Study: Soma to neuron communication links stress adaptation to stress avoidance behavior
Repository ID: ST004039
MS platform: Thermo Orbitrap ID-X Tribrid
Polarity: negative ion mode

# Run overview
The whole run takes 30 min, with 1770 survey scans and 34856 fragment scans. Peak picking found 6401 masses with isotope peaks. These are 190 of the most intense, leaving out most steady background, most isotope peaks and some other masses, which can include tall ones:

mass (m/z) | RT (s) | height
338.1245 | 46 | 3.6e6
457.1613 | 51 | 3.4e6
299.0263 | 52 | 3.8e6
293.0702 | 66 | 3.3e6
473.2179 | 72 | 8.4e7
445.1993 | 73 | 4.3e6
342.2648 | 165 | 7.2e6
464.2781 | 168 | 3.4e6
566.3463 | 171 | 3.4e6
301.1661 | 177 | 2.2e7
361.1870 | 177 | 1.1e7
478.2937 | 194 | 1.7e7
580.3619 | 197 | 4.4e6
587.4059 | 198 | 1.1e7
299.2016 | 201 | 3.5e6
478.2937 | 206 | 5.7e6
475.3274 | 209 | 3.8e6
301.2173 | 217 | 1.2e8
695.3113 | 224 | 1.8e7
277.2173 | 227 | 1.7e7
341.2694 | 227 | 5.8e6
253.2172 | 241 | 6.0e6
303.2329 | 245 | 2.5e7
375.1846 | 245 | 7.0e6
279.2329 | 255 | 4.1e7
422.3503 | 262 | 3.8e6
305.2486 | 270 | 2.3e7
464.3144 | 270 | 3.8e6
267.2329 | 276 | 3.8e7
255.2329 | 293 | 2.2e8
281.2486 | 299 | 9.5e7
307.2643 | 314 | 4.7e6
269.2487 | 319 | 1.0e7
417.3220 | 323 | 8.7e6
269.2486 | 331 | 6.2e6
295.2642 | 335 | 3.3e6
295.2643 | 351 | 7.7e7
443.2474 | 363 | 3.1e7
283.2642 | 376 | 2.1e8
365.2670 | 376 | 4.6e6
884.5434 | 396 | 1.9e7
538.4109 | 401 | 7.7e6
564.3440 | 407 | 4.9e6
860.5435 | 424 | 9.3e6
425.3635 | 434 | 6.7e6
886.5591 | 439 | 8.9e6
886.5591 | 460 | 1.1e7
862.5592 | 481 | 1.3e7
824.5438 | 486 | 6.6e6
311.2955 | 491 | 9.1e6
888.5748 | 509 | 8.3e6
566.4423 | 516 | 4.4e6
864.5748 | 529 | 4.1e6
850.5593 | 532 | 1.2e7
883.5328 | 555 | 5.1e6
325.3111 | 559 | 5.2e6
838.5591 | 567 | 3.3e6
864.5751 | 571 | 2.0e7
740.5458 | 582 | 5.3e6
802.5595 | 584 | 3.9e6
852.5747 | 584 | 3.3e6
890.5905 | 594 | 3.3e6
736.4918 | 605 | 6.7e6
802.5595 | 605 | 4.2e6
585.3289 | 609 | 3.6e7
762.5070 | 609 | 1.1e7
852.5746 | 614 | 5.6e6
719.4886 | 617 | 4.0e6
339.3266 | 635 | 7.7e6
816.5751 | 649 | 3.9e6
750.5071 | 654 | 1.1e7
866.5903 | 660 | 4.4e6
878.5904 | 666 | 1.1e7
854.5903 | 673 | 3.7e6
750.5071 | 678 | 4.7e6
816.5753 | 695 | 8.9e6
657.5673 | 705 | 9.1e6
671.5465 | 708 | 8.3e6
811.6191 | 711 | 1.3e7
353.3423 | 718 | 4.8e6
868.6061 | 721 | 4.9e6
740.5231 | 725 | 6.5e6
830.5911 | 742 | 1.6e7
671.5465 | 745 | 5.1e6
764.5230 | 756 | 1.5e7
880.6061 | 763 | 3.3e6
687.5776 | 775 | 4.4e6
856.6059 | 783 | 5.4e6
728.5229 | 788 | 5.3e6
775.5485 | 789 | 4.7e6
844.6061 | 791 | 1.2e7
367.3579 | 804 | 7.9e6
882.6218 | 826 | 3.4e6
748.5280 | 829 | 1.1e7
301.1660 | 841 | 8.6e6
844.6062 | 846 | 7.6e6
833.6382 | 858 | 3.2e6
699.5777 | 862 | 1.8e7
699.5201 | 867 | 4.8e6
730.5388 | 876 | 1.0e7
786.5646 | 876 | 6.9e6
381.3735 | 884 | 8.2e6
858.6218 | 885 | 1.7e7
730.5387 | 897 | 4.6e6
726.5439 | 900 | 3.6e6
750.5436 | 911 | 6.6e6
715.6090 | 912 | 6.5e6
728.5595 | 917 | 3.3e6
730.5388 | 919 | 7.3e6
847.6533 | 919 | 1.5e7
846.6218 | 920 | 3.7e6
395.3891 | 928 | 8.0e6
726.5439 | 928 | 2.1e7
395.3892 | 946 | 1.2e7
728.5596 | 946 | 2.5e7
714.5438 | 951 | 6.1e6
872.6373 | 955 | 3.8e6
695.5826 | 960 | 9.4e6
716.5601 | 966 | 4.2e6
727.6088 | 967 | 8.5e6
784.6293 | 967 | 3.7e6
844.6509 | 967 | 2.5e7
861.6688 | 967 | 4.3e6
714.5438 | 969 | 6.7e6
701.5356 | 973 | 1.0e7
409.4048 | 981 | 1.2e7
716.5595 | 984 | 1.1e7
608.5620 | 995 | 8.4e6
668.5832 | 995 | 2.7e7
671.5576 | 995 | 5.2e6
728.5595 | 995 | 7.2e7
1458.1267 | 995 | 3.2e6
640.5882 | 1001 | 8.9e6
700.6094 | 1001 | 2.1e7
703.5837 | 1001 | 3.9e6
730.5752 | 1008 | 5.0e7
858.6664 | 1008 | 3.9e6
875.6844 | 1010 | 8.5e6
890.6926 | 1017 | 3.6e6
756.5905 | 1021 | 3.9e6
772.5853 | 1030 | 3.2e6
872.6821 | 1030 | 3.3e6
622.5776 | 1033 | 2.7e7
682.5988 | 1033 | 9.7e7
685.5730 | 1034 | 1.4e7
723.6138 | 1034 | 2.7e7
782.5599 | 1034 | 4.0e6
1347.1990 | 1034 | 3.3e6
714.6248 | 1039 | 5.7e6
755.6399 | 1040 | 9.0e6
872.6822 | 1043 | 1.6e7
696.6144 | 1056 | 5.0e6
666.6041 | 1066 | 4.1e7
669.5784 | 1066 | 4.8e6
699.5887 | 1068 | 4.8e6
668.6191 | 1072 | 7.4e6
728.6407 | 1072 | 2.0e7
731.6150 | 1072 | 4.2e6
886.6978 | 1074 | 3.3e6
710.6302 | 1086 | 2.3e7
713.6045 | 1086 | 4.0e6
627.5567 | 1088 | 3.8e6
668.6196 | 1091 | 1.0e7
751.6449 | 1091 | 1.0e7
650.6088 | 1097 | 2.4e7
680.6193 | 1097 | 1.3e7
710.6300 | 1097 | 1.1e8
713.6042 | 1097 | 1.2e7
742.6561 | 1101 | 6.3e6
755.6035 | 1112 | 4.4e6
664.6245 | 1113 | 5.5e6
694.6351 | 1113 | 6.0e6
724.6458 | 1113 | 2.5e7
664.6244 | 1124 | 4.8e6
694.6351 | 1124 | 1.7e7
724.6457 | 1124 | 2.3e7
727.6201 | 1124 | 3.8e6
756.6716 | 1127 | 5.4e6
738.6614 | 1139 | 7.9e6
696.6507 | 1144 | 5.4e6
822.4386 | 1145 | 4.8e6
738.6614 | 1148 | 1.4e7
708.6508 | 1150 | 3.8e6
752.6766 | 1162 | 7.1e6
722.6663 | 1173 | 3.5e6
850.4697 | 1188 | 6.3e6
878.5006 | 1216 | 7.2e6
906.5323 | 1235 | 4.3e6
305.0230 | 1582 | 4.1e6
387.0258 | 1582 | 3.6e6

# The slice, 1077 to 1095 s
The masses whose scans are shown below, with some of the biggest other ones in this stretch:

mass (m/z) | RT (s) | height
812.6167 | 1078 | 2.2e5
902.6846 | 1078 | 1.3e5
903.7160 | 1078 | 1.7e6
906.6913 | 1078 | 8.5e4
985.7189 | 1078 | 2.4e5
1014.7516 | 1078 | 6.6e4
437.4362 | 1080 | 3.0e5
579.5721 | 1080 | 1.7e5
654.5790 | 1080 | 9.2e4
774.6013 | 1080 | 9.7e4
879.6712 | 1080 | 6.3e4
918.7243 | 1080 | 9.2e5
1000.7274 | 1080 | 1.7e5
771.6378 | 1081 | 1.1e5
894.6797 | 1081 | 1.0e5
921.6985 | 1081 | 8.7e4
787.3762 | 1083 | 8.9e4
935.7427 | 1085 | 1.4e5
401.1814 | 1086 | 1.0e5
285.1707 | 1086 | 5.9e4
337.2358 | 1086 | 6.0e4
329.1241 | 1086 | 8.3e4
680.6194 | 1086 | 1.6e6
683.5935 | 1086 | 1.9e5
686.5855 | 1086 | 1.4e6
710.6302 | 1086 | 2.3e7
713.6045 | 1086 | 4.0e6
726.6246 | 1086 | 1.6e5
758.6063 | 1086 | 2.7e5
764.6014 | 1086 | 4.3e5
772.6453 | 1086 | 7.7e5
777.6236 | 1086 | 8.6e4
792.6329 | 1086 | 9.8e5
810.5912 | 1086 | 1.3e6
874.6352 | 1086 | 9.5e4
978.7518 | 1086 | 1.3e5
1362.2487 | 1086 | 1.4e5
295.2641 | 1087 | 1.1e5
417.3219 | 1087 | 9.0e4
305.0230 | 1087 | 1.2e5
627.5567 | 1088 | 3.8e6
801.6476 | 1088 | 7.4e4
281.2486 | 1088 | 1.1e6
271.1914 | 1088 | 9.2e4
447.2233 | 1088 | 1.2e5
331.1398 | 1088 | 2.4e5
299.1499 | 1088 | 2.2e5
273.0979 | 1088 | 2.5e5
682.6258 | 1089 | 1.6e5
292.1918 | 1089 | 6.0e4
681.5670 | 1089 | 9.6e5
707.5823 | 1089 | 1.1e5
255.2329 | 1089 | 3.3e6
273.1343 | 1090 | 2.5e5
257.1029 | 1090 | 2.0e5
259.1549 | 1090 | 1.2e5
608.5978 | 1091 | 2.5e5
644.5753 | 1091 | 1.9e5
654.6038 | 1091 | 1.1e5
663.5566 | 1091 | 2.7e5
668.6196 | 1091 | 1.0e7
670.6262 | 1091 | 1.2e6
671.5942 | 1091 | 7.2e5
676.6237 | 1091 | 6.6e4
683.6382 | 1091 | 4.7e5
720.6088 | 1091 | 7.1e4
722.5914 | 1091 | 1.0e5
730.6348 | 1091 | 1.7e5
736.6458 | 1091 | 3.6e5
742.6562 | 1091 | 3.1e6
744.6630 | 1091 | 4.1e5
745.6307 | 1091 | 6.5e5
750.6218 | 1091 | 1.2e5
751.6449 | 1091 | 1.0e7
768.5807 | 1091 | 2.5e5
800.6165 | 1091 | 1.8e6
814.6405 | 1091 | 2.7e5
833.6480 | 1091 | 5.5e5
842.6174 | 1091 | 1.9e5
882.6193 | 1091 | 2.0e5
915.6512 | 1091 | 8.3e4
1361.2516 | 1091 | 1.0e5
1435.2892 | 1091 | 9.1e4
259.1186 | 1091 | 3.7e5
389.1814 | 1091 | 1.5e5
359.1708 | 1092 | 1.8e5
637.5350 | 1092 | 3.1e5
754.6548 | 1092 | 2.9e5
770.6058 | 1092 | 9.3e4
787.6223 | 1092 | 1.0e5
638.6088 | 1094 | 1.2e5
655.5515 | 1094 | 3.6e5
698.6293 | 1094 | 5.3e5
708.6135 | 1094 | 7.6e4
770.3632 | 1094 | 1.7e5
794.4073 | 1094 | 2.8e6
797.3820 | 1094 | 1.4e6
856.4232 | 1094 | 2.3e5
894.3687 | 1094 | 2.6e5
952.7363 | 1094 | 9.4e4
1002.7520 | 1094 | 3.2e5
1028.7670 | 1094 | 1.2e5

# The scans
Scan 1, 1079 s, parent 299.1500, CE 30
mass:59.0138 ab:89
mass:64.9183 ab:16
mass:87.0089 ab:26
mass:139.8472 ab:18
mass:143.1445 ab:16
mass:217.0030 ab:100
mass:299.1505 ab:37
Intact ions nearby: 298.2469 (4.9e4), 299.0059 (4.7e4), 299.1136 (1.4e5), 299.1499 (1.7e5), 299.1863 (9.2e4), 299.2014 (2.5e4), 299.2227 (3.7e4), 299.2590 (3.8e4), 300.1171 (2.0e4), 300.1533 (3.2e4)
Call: The ion is C15H23O6-. This ion alone may not settle the call. The spectrum may be mixed.

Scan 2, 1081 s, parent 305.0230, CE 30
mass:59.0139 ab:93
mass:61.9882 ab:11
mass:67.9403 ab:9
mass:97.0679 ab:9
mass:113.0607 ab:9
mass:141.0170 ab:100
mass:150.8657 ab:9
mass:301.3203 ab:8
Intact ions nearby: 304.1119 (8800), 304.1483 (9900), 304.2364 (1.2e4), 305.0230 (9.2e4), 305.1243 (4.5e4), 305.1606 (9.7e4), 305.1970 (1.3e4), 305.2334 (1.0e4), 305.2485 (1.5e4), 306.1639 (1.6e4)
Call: Reads as salt cluster ion (C8H12O8Na3-). The spectrum may be mixed.

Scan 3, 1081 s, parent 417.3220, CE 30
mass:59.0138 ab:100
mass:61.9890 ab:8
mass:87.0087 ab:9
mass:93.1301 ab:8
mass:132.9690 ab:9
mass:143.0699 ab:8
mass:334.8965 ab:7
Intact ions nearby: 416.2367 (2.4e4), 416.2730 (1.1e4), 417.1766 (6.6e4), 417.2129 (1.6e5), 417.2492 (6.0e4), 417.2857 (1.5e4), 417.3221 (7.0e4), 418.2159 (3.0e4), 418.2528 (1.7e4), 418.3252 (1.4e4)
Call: Best ion formula, uncertain: C23H45O6-. The spectrum may be mixed.
Assigned peaks:
  m/z 59.0138 C2H3O2-
  m/z 87.0087 C3H3O3-

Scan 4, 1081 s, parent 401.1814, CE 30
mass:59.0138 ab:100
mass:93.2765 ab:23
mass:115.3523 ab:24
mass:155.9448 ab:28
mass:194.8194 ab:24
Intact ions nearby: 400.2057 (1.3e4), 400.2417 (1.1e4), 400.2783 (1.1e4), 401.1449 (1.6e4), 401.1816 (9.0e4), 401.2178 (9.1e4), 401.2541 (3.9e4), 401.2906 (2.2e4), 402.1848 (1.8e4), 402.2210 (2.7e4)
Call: Best ion formula, uncertain: C19H29O9-. The spectrum may be mixed.
Assigned peaks:
  m/z 59.0138 C2H3O2-

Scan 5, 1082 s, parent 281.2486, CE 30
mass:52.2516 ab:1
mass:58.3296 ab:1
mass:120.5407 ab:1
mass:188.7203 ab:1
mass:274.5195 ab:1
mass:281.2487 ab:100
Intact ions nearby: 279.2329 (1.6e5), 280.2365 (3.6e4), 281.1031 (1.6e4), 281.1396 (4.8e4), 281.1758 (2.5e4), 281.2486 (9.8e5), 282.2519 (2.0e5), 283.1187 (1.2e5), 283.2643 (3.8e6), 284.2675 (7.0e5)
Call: Best ion formula, uncertain: C18H33O2-. A better scan would help confirm this.

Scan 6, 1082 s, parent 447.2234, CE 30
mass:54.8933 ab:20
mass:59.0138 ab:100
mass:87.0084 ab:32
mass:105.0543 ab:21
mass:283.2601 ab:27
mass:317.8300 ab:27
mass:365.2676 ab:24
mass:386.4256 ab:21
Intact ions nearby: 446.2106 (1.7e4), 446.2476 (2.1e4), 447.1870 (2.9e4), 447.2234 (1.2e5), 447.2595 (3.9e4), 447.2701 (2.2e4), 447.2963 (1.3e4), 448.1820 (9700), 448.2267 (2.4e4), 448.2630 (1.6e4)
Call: Best ion formula, uncertain: C21H35O10-.

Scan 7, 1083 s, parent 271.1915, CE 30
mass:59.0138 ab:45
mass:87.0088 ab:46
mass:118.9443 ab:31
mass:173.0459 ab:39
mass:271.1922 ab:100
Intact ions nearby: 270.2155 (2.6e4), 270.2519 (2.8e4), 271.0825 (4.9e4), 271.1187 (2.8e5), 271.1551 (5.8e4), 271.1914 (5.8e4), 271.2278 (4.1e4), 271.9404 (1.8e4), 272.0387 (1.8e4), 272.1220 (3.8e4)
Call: Best ion formula, uncertain: C15H27O4-. The spectrum may be mixed.
Assigned peaks:
  m/z 59.0138 C2H3O2-
  m/z 87.0088 C3H3O3-
  m/z 271.1922 C15H27O4- (precursor)

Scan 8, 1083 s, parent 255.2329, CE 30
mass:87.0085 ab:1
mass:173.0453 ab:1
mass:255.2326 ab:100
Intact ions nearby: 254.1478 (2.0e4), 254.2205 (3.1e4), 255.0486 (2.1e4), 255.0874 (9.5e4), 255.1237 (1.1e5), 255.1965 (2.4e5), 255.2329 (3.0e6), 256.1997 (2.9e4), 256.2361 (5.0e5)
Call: Best ion formula, uncertain: C16H31O2-. A better scan would help confirm this.

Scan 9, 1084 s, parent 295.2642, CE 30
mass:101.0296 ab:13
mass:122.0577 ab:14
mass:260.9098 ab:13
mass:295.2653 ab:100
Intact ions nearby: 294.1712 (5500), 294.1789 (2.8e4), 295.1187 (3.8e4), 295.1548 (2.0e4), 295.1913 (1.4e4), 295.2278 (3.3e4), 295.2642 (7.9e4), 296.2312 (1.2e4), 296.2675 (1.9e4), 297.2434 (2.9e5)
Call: Best ion formula, uncertain: C19H35O2-. Possibly formed in the source. The spectrum may be mixed.

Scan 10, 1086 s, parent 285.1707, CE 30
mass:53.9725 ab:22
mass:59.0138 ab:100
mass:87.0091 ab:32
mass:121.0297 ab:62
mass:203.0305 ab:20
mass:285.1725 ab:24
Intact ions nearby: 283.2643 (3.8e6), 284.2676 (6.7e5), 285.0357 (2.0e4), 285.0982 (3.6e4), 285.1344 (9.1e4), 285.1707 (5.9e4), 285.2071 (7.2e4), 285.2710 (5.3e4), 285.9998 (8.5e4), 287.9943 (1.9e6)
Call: Best ion formula, uncertain: C15H25O5-. The spectrum may be mixed.
Assigned peaks:
  m/z 59.0138 C2H3O2-
  m/z 87.0091 C3H3O3-
  m/z 121.0297 C7H5O2-
  m/z 285.1725 C15H25O5- (precursor)

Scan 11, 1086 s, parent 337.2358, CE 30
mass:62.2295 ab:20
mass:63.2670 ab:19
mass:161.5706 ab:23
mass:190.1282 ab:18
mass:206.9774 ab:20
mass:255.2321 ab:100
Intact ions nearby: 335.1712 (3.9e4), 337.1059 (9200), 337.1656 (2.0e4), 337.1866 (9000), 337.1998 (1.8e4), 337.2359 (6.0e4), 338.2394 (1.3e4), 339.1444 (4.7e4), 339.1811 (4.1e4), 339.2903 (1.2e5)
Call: Best ion formula, uncertain: C18H34NaO4-. This ion alone may not settle the call. Much of the strong signal is not assigned to this ion.

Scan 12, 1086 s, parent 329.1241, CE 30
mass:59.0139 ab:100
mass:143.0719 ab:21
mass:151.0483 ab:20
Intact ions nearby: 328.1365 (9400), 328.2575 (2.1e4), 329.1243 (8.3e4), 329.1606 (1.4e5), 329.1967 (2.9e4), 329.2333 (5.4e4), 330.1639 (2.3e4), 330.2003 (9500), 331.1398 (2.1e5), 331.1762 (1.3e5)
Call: Best ion formula, uncertain: C15H21O8-. The spectrum may be mixed.
Assigned peaks:
  m/z 59.0139 C2H3O2-
  m/z 143.0719 C7H11O3-

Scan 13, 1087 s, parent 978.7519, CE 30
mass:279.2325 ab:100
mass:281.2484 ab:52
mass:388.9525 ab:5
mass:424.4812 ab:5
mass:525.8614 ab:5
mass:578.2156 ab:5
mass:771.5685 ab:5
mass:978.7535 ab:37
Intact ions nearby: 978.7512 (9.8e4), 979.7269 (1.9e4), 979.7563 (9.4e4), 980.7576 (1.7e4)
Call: Best ion formula, uncertain: C57H105NO9P-.
Possible structures for C57H106NO9P [M-H]- (probability):
  CCCCCC=CCC=CCCCCCCCC(=O)OC(COC(=O)CCCCCCCC=CCCCCCCCC)COP(=O)(O)OCCNC(=O)CCCCCCCCCCCCCCC, p=0.04
  CCCCCC=CCC=CCCCCCCCC(=O)OC(COC(=O)CCCCCCCCCC=CCCCCCC)COP(=O)(O)OCCNC(=O)CCCCCCCCCCCCCCC, p=0.03
  CCCCCC=CCC=CCCCCCCCC(=O)OCC(COP(=O)(O)OCCNC(=O)CCCCCCCCCCCCCCC)OC(=O)CCCCCCCCCC=CCCCCCC, p=0.03
  something else, p=0.90
Assigned peaks:
  m/z 279.2325 C18H31O2-
  m/z 281.2484 C18H33O2-
  m/z 978.7535 C57H105NO9P- (precursor)

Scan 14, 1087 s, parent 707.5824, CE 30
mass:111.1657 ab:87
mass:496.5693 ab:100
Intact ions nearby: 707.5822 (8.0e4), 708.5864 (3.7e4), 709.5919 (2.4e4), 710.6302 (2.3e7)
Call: Best ion formula, uncertain: C43H79O7-. A better scan would help confirm this.

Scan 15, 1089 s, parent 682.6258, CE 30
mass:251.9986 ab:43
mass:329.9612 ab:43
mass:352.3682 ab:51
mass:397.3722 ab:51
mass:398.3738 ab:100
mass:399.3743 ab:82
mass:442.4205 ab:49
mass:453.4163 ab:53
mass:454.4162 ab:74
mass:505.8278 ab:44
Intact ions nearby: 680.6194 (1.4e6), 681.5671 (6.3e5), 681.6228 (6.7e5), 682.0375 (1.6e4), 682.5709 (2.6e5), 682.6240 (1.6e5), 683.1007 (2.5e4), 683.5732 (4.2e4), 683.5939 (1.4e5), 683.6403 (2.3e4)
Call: Best ion formula, uncertain: C42H82NO5-. The selected precursor is its M+2 isotope peak. The spectrum may be mixed.

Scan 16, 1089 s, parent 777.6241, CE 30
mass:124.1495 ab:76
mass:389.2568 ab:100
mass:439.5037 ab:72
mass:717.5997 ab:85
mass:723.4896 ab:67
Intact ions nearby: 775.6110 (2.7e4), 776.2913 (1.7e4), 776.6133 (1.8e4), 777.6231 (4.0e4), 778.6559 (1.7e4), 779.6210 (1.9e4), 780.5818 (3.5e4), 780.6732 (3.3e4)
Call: Best ion formula, uncertain: C47H85O8-. Much of the strong signal is not assigned to this ion.

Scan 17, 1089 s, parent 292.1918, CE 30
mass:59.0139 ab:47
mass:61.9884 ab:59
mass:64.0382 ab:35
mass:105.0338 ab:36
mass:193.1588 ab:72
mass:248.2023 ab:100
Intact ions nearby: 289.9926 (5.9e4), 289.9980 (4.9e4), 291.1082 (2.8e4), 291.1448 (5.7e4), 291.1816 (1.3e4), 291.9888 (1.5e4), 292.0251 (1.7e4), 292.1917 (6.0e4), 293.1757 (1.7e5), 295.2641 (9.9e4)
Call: The ion is C17H26NO3-. A better scan would help confirm this.
Assigned peaks:
  m/z 59.0139 C2H3O2-
  m/z 105.0338 C7H5O-
  m/z 193.1588 C13H21O- (C4H5NO2 lost)
  m/z 248.2023 C16H26NO- (CO2 lost)

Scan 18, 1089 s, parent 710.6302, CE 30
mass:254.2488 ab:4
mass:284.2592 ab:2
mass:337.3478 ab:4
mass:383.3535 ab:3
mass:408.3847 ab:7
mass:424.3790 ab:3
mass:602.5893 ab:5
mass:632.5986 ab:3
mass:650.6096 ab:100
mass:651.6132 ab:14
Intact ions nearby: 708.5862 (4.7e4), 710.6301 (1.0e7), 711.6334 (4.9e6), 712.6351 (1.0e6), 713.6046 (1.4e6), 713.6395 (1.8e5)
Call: The ion is C43H84NO6-.
Assigned peaks:
  m/z 254.2488 C16H32NO-
  m/z 337.3478 C23H45O-
  m/z 408.3847 C26H50NO2-
  m/z 602.5893 C40H76NO2-
  m/z 650.6096 C41H80NO4- (C2H4O2 lost)

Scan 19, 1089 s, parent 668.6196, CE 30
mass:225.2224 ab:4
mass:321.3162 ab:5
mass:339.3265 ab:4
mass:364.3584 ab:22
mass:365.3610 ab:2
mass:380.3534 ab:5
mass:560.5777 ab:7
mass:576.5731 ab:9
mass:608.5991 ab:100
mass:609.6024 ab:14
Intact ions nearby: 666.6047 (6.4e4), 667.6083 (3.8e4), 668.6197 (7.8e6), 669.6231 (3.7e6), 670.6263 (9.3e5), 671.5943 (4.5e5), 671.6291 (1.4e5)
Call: Lipid Cer 39:0;O2 (C39H79NO3, [M+CH3COO]-); chains and positions are not fixed.
Assigned peaks:
  m/z 225.2224 C15H29O-
  m/z 321.3162 C22H41O-
  m/z 364.3584 C24H46NO-
  m/z 380.3534 C24H46NO2-
  m/z 560.5777 C38H74NO-
  m/z 576.5731 C38H74NO2- (C3H8O3 lost)
  m/z 608.5991 C39H78NO3- (C2H4O2 lost)

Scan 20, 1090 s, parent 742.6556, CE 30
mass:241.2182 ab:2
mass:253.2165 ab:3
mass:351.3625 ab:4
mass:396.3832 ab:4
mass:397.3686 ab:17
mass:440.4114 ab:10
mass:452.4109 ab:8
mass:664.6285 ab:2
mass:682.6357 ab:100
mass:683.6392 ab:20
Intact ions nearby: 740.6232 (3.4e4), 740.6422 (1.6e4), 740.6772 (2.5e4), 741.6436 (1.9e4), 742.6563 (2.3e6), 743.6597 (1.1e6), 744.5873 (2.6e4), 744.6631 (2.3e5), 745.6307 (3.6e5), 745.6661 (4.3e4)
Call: Lipid Cer 42:0;O4 (C42H85NO5, [M+CH3COO]-); chains and positions are not fixed.
Assigned peaks:
  m/z 397.3686 C25H49O3-
  m/z 440.4114 C27H54NO3-
  m/z 452.4109 C28H54NO3-
  m/z 682.6357 C42H84NO5- (C2H4O2 lost)

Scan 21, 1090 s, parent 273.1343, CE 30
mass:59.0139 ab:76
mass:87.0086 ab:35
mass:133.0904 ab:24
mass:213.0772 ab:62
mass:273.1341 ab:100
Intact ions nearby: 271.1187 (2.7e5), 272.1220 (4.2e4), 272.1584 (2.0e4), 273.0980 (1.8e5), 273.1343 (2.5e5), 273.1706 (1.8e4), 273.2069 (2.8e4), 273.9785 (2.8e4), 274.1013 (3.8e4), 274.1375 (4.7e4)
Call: The ion is C13H21O6-.
Assigned peaks:
  m/z 59.0139 C2H3O2-
  m/z 87.0086 C3H3O3-
  m/z 213.0772 C10H13O5- (C3H8O lost)
  m/z 273.1341 C13H21O6- (precursor)

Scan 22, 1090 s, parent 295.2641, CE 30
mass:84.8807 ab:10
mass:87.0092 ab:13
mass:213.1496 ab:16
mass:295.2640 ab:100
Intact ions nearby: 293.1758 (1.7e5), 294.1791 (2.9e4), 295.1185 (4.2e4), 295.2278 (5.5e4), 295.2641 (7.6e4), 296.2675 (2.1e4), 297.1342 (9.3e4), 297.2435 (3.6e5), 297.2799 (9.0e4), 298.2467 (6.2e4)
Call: The ion is C19H35O2-. Possibly formed in the source. The spectrum may be mixed.

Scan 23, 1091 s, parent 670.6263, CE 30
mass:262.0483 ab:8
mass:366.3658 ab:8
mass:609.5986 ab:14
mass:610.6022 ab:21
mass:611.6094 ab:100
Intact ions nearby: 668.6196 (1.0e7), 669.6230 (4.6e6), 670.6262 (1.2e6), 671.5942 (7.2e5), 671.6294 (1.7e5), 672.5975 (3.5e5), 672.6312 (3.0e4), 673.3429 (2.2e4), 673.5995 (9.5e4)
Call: Reads as inorganic or metal-containing ion.

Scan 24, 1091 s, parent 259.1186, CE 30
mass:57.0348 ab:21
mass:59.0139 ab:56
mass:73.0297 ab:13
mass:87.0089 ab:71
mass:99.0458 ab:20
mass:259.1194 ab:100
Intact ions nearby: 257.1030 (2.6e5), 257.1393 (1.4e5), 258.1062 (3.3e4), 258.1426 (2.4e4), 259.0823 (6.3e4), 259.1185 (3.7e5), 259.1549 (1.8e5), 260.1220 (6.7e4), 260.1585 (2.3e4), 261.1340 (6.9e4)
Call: The ion is C12H19O6-.
Assigned peaks:
  m/z 57.0348 C3H5O-
  m/z 59.0139 C2H3O2-
  m/z 73.0297 C3H5O2-
  m/z 87.0089 C3H3O3-
  m/z 99.0458 C5H7O2-
  m/z 259.1194 C12H19O6- (precursor)

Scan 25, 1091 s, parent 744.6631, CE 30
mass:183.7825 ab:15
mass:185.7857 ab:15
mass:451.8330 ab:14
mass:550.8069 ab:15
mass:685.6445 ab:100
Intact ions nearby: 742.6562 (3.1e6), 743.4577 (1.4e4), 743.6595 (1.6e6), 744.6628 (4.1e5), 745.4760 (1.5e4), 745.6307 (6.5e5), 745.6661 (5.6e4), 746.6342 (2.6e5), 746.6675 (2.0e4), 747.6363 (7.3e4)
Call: Best ion formula, uncertain: C44H88NO7-. The selected precursor is its M+2 isotope peak.

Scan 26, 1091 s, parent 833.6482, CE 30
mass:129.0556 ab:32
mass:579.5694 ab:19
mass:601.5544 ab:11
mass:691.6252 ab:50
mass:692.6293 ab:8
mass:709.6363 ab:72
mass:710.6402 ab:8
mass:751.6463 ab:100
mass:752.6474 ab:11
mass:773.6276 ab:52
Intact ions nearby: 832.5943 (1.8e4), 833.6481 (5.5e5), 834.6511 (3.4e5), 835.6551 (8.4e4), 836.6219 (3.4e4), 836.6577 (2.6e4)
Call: Precursor loses C2H4O2 to 773.6276. Formula: undetermined. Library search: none.

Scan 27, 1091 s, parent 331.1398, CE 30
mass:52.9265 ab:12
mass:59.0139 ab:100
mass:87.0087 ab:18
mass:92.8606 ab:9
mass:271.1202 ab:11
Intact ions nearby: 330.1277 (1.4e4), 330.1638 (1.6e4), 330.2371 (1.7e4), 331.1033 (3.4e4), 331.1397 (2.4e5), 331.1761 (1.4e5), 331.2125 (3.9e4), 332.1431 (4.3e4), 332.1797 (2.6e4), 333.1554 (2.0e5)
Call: The ion is C15H23O8-.
Assigned peaks:
  m/z 59.0139 C2H3O2-
  m/z 87.0087 C3H3O3-

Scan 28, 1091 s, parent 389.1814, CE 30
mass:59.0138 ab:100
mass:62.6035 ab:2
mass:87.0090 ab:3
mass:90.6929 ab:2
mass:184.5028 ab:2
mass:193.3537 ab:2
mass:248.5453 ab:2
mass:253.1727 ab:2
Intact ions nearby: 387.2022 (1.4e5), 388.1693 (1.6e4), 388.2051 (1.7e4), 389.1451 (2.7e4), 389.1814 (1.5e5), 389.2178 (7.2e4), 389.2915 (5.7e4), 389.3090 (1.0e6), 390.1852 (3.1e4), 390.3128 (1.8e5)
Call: Best ion formula, uncertain: C18H29O9-. The spectrum may be mixed.
Assigned peaks:
  m/z 59.0138 C2H3O2-

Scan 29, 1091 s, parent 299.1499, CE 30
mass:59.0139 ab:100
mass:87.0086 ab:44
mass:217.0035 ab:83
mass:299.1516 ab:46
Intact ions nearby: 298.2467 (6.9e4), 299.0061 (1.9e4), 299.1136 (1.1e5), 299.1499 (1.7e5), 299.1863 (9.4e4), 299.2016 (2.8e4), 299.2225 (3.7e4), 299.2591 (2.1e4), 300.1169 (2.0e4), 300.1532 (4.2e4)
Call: The ion is C15H23O6-. This ion alone may not settle the call.
Assigned peaks:
  m/z 59.0139 C2H3O2-
  m/z 87.0086 C3H3O3-
  m/z 299.1516 C15H23O6- (precursor)

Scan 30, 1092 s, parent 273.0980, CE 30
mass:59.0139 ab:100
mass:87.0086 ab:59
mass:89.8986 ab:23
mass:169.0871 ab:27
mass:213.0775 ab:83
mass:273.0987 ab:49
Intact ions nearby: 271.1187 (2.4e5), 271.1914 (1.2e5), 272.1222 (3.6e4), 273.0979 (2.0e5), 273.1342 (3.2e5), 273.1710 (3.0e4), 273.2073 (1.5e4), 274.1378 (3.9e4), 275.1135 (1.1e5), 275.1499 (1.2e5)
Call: The ion is C12H17O7-.
Assigned peaks:
  m/z 59.0139 C2H3O2-
  m/z 87.0086 C3H3O3-
  m/z 169.0871 C9H13O3-
  m/z 213.0775 C10H13O5- (C2H4O2 lost)
  m/z 273.0987 C12H17O7- (precursor)

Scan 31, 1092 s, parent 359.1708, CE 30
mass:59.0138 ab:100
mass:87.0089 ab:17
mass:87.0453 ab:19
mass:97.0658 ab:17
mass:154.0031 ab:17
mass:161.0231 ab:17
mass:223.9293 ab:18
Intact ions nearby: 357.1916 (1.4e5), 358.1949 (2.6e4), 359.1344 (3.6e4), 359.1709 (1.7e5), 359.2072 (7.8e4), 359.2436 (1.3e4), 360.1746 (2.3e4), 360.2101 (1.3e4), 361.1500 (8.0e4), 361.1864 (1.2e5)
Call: The ion is C17H27O8-.
Assigned peaks:
  m/z 59.0138 C2H3O2-
  m/z 87.0089 C3H3O3-
  m/z 87.0453 C4H7O2-
  m/z 97.0658 C6H9O-

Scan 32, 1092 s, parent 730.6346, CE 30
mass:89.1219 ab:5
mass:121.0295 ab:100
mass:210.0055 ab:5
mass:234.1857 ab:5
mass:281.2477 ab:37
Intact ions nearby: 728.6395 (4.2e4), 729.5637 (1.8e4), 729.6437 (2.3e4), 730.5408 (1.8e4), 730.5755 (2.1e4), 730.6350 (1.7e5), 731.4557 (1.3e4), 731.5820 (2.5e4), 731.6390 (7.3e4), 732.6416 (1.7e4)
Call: Tentatively the lipid Cer 41:0;O4 (C41H83NO5, [M+CH3COO]-). The selected precursor is its M+2 isotope peak.

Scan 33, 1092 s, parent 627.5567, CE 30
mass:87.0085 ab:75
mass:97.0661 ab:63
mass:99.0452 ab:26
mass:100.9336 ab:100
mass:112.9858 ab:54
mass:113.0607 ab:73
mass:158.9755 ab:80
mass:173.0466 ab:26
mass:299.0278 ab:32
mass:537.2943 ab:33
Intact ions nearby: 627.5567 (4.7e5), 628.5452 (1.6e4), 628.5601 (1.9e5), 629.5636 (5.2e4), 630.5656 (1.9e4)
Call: Formula: undetermined. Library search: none.

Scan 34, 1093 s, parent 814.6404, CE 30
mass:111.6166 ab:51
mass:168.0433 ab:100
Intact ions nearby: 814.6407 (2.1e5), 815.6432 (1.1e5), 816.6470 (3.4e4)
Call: Tentatively the lipid HexCer 38:1;O2 (C44H85NO8, [M+CH3COO]-). A better scan would help confirm this.
Assigned peaks:
  m/z 168.0433 C8H8O4-•

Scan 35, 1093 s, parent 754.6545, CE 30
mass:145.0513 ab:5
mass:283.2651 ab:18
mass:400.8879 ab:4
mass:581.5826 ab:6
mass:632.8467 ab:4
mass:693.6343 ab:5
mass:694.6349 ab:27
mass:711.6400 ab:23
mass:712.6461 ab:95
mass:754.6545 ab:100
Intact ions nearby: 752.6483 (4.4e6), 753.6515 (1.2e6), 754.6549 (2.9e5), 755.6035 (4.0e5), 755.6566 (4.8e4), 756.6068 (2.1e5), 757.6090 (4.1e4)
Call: Precursor loses C2H2O to 712.6461, C2H4O2 to 694.6349. Tentative formulas, best first: C45H88NO7-, score 0.57. If C45H88NO7-: fragments: 712.6461 C43H86NO6-, 694.6349 C43H84NO5-, 283.2651 C18H35O2-, 145.0513 C6H9O4-. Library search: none.

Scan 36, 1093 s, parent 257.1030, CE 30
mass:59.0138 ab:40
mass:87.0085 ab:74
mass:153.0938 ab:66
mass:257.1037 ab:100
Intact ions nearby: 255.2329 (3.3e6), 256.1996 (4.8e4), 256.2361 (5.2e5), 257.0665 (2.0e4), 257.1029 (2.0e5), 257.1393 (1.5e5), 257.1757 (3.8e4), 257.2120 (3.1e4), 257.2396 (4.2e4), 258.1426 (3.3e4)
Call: The ion is C12H17O6-.
Assigned peaks:
  m/z 59.0138 C2H3O2-
  m/z 87.0085 C3H3O3-
  m/z 257.1037 C12H17O6- (precursor)

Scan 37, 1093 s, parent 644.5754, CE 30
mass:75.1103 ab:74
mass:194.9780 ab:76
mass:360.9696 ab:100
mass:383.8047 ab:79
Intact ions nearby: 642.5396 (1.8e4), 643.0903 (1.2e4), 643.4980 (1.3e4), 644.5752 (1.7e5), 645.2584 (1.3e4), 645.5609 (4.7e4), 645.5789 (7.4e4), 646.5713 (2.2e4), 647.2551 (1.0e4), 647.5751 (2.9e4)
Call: Comes out with scan 19, and the two masses fit one molecule, C39H79NO3, as [M+CH3COO]- there and [M+Cl]- here. Without that clue: Reads as inorganic or metal-containing ion.

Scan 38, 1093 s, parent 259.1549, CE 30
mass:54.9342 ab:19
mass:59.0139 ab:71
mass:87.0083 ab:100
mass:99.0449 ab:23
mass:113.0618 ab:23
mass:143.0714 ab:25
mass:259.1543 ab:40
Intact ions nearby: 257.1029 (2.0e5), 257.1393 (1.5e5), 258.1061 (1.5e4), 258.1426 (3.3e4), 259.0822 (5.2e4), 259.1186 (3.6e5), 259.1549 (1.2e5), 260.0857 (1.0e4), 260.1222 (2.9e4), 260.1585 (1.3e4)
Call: The ion is C13H23O5-.
Assigned peaks:
  m/z 59.0139 C2H3O2-
  m/z 87.0083 C3H3O3-
  m/z 99.0449 C5H7O2-
  m/z 113.0618 C6H9O2-
  m/z 143.0714 C7H11O3-
  m/z 259.1543 C13H23O5- (precursor)

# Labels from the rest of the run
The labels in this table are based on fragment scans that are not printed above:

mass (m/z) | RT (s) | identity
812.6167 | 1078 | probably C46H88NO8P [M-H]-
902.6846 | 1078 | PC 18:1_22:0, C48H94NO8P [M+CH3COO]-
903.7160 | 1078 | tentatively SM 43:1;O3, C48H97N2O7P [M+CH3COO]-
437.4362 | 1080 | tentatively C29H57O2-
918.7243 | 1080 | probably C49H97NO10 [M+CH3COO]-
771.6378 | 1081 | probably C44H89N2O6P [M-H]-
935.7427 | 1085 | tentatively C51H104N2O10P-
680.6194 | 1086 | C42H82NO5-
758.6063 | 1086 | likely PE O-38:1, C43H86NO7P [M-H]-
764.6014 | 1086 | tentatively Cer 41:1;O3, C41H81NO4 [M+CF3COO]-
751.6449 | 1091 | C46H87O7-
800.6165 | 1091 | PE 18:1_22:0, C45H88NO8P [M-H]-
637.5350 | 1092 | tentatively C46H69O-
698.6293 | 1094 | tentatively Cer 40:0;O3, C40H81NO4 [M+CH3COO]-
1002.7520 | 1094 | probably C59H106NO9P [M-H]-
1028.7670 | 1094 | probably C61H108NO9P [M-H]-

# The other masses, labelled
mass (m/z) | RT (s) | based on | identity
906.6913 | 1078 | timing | probably [M+NO3]- of the molecule that gives 903.7160 (tentatively SM 43:1;O3)
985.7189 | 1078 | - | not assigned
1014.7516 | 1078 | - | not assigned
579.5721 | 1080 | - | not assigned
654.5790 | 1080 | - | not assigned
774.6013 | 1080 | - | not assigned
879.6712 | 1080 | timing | probably [M+Cl]- of the molecule that gives 903.7160 (tentatively SM 43:1;O3)
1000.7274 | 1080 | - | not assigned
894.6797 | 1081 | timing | probably [M+Cl]- of the molecule that gives 918.7243 (C49H97NO10)
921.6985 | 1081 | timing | probably [M+NO3]- of the molecule that gives 918.7243 (C49H97NO10)
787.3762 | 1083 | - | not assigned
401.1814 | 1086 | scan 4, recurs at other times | tentatively C19H29O9- (the spectrum may be mixed) (perhaps background, or a peak's tail)
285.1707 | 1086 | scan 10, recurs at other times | tentatively C15H25O5- (the spectrum may be mixed) (perhaps background, or a peak's tail)
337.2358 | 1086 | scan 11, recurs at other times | tentatively C18H34NaO4- (the spectrum may be mixed) (perhaps background, or a peak's tail)
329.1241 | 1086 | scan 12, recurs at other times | tentatively C15H21O8- (the spectrum may be mixed) (perhaps background, or a peak's tail)
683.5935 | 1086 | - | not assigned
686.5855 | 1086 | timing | probably [M+Cl]- of the molecule that gives 764.6014 (tentatively Cer 41:1;O3)
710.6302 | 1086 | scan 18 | C43H84NO6-
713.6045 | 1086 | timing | probably [M+NO3]- of the molecule that gives 764.6014 (tentatively Cer 41:1;O3)
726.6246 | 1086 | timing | probably [M+HCOO]- of the molecule that gives 680.6194 (C42H83NO5)
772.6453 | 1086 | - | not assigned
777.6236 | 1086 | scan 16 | tentatively C47H85O8- (the spectrum may be mixed)
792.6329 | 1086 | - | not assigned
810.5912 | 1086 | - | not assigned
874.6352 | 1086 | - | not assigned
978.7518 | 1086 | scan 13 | tentatively C57H105NO9P-
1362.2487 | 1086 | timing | probably [2M-H]- of the molecule that gives 680.6194 (C42H83NO5)
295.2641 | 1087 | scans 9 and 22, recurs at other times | tentatively C19H35O2- (the spectrum may be mixed) (perhaps background, or a peak's tail)
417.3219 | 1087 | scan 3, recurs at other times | tentatively C23H45O6- (the spectrum may be mixed) (perhaps background, or a peak's tail)
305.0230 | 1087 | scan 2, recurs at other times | probably a salt cluster ion (perhaps background, or a peak's tail)
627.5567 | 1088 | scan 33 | not assigned
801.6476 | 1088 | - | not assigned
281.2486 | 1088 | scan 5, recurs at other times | tentatively C18H33O2- (perhaps background, or a peak's tail)
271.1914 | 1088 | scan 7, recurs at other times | tentatively C15H27O4- (the spectrum may be mixed) (perhaps background, or a peak's tail)
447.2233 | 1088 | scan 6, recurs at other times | tentatively C21H35O10- (perhaps background, or a peak's tail)
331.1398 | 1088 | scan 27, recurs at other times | C15H23O8- (perhaps background, or a peak's tail)
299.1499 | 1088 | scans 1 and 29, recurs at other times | probably C15H23O6- (the spectrum may be mixed) (perhaps background, or a peak's tail)
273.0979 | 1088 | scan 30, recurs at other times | C12H17O7- (perhaps background, or a peak's tail)
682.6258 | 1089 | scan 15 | perhaps an isotope peak of C42H82NO5-
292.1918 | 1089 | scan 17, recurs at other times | probably C17H26NO3- (perhaps background, or a peak's tail)
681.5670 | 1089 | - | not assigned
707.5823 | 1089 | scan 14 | tentatively C43H79O7-
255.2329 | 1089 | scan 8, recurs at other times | tentatively C16H31O2- (perhaps background, or a peak's tail)
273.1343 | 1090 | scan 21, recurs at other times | C13H21O6- (perhaps background, or a peak's tail)
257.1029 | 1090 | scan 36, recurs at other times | C12H17O6- (perhaps background, or a peak's tail)
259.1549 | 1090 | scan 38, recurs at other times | C13H23O5- (perhaps background, or a peak's tail)
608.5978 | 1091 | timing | probably [M-H]- of the molecule that gives 668.6196 (Cer 39:0;O2)
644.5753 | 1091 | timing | probably [M+Cl]- of the molecule that gives 668.6196 (Cer 39:0;O2)
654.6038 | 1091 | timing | probably [M+HCOO]- of the molecule that gives 668.6196 (Cer 39:0;O2)
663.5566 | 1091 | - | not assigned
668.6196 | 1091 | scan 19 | Cer 39:0;O2, C39H79NO3 [M+CH3COO]-
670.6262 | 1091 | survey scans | probably an isotope peak of 668.6196
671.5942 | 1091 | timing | probably [M+NO3]- of the molecule that gives 668.6196 (Cer 39:0;O2)
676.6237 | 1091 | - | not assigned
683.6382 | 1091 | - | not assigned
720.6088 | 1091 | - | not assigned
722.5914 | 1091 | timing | probably [M+CF3COO]- of the molecule that gives 668.6196 (Cer 39:0;O2)
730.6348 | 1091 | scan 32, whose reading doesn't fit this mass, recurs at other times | not assigned (perhaps background, or a peak's tail)
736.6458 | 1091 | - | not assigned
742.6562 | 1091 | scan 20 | Cer 42:0;O4, C42H85NO5 [M+CH3COO]-
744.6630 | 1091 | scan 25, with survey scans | probably an isotope peak of 742.6562
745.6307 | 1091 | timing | probably [M+NO3]- of the molecule that gives 742.6562 (Cer 42:0;O4)
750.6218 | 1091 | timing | probably [M-H+HCOONa]- of the molecule that gives 742.6562 (Cer 42:0;O4)
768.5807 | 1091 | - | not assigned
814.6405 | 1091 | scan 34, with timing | tentatively HexCer 38:1;O2, C44H85NO8 [M+CH3COO]-, though it may just be [M+NO3]- of the molecule that gives 751.6449 (C46H88O7)
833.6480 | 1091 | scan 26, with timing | probably [M-H+CH3COONa]- of the molecule that gives 751.6449 (C46H88O7)
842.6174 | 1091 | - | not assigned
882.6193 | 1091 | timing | probably [M-H+CH3COONa]- of the molecule that gives 800.6165 (PE 18:1_22:0)
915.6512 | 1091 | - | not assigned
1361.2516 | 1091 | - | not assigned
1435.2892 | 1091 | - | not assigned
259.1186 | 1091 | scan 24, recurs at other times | C12H19O6- (perhaps background, or a peak's tail)
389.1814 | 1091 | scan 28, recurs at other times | tentatively C18H29O9- (the spectrum may be mixed) (perhaps background, or a peak's tail)
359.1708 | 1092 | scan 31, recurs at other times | C17H27O8- (perhaps background, or a peak's tail)
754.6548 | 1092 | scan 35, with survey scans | probably an isotope peak of 751.6449
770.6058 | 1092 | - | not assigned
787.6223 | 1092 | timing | probably [M+Cl]- of the molecule that gives 751.6449 (C46H88O7)
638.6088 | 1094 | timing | probably [M-H]- of the molecule that gives 698.6293 (tentatively Cer 40:0;O3)
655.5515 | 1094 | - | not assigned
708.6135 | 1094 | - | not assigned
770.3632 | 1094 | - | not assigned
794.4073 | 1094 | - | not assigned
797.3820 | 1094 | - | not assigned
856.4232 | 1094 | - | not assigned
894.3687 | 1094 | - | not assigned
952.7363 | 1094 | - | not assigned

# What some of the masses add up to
- At 1078 s, 3 masses probably come from one molecule, tentatively SM 43:1;O3 (C48H97N2O7P): 903.7160 [M+CH3COO]-, 879.6712 [M+Cl]- and 906.6913 [M+NO3]-.
- At 1080 s, 3 masses probably come from one molecule, C49H97NO10: 918.7243 [M+CH3COO]-, 894.6797 [M+Cl]- and 921.6985 [M+NO3]-.
- At 1086 s, 3 masses probably come from one molecule, tentatively Cer 41:1;O3 (C41H81NO4): 764.6014 [M+CF3COO]-, 686.5855 [M+Cl]- and 713.6045 [M+NO3]-.
- At 1086 s, 3 masses probably come from one molecule, C42H83NO5: 680.6194 [M-H]-, 726.6246 [M+HCOO]- and 1362.2487 [2M-H]-.
- At 1091 s, 6 masses probably come from one molecule, Cer 39:0;O2 (C39H79NO3): 668.6196 [M+CH3COO]-, 608.5978 [M-H]-, 654.6038 [M+HCOO]-, 644.5753 [M+Cl]-, 671.5942 [M+NO3]- and 722.5914 [M+CF3COO]-.
- At 1091 s, 3 masses probably come from one molecule, Cer 42:0;O4 (C42H85NO5): 742.6562 [M+CH3COO]-, 745.6307 [M+NO3]- and 750.6218 [M-H+HCOONa]-.
- At 1091 s, 2 masses probably come from one molecule, PE 18:1_22:0 (C45H88NO8P): 800.6165 [M-H]- and 882.6193 [M-H+CH3COONa]-.
- At 1091 s, 3 masses probably come from one molecule, C46H88O7: 751.6449 [M-H]-, 787.6223 [M+Cl]- and 833.6480 [M-H+CH3COONa]-.
- At 1094 s, 2 masses probably come from one molecule, tentatively Cer 40:0;O3 (C40H81NO4): 698.6293 [M+CH3COO]- and 638.6088 [M-H]-.